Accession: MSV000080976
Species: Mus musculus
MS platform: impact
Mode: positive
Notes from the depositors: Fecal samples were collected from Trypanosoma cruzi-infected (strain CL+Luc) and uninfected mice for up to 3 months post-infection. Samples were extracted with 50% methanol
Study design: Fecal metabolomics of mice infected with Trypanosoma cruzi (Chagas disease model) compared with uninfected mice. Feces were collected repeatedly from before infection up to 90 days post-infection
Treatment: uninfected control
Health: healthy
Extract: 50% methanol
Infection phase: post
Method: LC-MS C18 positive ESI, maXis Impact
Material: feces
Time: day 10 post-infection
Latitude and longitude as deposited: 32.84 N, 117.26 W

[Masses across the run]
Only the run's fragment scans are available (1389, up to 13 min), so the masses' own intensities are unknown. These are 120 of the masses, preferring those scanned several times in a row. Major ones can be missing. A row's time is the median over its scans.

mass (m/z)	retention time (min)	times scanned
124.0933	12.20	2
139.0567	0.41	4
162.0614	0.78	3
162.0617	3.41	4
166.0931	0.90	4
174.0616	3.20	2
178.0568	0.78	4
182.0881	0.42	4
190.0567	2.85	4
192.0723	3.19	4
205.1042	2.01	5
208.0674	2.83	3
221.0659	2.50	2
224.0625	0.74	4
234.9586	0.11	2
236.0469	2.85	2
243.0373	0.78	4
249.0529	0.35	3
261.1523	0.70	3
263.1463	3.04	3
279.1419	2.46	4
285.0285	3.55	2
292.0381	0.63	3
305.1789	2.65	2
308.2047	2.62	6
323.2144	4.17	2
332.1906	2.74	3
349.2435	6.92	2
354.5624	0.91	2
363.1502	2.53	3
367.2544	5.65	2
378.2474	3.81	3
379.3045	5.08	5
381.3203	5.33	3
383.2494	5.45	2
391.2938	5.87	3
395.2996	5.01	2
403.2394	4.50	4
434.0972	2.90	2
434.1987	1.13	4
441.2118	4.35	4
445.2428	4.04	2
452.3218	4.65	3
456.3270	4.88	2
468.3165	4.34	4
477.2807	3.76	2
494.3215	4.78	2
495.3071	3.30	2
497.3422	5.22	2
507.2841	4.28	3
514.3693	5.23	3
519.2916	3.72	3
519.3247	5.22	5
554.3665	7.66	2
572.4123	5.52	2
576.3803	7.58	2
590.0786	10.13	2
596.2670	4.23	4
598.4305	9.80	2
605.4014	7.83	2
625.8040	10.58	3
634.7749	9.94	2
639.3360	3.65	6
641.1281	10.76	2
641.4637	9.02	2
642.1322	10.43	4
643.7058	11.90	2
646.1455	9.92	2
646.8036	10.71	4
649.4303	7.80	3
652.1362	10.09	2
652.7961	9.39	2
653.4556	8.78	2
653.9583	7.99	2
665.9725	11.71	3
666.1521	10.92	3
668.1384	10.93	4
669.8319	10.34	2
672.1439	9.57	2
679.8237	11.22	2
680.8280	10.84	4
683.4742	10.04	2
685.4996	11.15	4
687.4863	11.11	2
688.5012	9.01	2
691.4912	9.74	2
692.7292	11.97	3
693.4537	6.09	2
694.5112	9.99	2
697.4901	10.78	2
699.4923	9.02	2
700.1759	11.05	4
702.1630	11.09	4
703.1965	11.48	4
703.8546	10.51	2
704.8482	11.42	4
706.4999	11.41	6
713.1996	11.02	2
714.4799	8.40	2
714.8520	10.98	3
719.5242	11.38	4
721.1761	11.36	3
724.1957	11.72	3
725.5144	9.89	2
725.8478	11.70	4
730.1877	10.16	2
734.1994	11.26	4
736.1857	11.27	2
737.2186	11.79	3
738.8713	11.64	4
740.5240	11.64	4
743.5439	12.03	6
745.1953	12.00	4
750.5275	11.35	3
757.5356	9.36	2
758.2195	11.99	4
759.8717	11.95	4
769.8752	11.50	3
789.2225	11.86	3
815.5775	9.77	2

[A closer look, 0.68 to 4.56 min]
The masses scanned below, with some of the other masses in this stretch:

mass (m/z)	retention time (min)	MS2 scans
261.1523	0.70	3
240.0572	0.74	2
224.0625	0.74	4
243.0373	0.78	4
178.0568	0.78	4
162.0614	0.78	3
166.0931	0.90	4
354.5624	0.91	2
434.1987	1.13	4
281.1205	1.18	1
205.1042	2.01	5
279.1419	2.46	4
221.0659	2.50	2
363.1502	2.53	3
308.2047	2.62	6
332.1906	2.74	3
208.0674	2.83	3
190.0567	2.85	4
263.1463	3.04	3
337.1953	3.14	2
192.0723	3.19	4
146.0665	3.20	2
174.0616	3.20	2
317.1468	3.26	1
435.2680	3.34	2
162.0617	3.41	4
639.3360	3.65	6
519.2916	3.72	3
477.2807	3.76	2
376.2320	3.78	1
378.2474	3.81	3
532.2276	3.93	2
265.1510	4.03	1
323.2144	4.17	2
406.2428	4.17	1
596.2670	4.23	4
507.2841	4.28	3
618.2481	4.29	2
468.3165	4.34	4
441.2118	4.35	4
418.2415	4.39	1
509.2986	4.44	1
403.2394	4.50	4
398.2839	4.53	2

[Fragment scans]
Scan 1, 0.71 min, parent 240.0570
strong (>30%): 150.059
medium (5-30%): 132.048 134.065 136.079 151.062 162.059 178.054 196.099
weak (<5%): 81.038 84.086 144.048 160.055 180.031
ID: Ranked ion formulas (unconfirmed): C7H14NO6S+ 0.13.

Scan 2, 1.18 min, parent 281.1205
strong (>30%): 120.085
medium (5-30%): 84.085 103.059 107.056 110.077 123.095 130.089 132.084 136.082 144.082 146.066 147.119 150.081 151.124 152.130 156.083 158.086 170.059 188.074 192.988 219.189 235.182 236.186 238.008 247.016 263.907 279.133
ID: Unknown.

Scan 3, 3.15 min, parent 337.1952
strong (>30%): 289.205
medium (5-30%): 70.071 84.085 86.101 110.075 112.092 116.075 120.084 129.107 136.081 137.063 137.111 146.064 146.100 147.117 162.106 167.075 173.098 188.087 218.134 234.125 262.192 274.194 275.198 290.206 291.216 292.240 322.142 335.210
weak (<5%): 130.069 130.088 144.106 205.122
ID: Probably not a sample metabolite as such: calcium adduct ion, CaC17H31NO3+. Confidence 0.54.

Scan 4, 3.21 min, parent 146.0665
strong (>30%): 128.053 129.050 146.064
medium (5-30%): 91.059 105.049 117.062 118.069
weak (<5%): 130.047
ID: C6H12NOS+; most likely C6H11NOS as [M+H]+. No structure assigned. Confidence 0.88.
Peaks: 91.059: C4H11S+ (loss of C2HNO); 118.069: C5H12NS+ (loss of CO); 128.053: C6H10NS+ (loss of H2O); 146.064: precursor

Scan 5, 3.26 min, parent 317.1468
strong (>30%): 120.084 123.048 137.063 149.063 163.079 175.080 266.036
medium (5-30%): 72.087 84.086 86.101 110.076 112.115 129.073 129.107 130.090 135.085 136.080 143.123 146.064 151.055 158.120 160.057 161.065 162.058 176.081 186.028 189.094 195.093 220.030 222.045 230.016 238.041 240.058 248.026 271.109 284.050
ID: Ion formula probably C15H22N2NaO4+. Another ion of the same compound would help confirm this. Much of the strong signal is not assigned to this ion.

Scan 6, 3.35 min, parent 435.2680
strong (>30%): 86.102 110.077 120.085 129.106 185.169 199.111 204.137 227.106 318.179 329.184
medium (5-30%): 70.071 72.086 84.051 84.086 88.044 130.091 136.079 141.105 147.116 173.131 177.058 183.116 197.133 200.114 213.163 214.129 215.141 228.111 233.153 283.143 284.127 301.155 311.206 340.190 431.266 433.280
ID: No confident match or formula.

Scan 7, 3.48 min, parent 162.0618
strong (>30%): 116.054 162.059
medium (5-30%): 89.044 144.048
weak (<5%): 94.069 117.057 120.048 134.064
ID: C6H12NO2S+; most likely C6H11NO2S as [M+H]+. No structure assigned. Confidence 0.85.
Peaks: 89.044: C4H9S+ (loss of C2H3NO2); 116.054: C5H10NS+ (loss of CH2O2); 120.048: C4H10NOS+ (loss of C2H2O); 134.064: C5H12NOS+ (loss of CO); 144.048: C6H10NOS+ (loss of H2O); 162.059: precursor

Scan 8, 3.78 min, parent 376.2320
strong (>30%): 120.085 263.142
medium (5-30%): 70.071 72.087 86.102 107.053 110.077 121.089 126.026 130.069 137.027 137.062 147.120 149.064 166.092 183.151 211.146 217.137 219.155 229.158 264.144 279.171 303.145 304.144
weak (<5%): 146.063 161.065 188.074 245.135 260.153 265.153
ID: Ranked ion formulas (unconfirmed): C22H34NO2S+ 0.09.

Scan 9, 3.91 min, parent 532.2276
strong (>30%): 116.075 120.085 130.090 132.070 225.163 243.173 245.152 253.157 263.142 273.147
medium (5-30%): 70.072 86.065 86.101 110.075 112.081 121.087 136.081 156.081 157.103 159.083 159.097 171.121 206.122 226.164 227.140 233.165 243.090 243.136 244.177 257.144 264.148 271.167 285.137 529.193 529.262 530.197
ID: Ranked ion formulas (unconfirmed): C28H33F3N3O2S+ 0.40.

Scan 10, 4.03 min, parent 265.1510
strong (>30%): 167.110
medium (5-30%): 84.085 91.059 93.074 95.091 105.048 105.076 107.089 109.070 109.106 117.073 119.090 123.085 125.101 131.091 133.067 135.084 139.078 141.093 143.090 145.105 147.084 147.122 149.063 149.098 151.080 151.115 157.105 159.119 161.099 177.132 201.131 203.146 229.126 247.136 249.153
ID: Not annotated.

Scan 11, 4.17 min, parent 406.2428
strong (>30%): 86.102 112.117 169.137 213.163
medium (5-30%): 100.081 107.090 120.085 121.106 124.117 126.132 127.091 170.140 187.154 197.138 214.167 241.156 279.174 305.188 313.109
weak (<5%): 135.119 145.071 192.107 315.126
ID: Ion formula probably C17H37NNaO8+. Another ion of the same compound would help confirm this. Much of the strong signal is not assigned to this ion.

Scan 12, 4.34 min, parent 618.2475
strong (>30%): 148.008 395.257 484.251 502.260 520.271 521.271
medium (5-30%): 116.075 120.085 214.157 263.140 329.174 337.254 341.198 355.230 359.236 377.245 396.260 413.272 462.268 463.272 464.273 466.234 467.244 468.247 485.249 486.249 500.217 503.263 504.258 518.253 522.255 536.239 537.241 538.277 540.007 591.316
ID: Ion formula probably C26H46NNaO10PS+. Confidence 0.58.
Peaks: 120.085: C5H14NS+; 148.008: C4H6NO3S+; 214.157: C13H21NNa+; 263.140: C10H25NaO4P+
Possible structures for C26H46NO10PS [M+Na]+ (probability): CC(CCC(=O)NCCS(=O)(=O)O)C1CCC2C3C(O)CC4CC(OP(=O)(O)O)CCC4(C)C3CC(O)C12C: 14%; not listed: 86%

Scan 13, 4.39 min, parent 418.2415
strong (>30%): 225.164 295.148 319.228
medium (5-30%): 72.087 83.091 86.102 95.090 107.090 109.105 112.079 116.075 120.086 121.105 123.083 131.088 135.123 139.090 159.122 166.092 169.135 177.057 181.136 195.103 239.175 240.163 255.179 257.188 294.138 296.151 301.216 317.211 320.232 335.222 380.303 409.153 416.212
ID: Unknown.

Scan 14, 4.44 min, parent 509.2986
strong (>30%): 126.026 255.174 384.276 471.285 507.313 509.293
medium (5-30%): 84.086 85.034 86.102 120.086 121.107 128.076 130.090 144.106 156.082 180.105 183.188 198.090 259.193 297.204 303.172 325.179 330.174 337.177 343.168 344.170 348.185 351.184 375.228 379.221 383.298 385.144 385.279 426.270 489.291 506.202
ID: Losses from the precursor: HF to 489.291.

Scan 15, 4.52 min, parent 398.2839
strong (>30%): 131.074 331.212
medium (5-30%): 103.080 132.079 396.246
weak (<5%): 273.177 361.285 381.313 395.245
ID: Ranked ion formulas (unconfirmed): C21H40N3O2S+ 0.12.

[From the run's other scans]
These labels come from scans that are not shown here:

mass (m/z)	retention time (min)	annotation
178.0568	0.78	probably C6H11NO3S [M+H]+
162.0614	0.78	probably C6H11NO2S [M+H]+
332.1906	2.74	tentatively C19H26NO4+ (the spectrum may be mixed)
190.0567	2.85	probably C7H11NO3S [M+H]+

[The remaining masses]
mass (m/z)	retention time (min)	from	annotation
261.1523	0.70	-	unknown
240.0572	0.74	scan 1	unknown
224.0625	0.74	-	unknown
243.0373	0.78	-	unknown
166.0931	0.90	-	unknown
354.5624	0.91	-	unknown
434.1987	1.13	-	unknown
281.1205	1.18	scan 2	unknown
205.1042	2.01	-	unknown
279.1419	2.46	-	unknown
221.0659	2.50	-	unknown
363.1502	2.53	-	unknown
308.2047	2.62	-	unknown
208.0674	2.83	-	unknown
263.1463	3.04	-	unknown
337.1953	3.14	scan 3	probably a calcium adduct ion
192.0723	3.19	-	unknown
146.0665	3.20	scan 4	probably C6H11NOS [M+H]+
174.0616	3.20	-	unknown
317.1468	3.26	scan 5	tentatively C15H22N2NaO4+ (the spectrum may be mixed)
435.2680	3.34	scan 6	unknown
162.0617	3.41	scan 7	probably C6H11NO2S [M+H]+
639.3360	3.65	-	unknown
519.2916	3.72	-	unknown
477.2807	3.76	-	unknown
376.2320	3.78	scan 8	unknown
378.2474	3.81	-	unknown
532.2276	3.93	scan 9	unknown
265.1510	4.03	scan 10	unknown
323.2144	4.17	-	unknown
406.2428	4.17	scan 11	tentatively C17H37NNaO8+ (the spectrum may be mixed)
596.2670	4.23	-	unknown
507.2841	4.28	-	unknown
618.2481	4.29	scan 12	tentatively C26H46NNaO10PS+
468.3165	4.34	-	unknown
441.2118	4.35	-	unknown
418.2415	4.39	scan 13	unknown
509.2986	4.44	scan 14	unknown
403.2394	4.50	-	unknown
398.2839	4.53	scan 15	unknown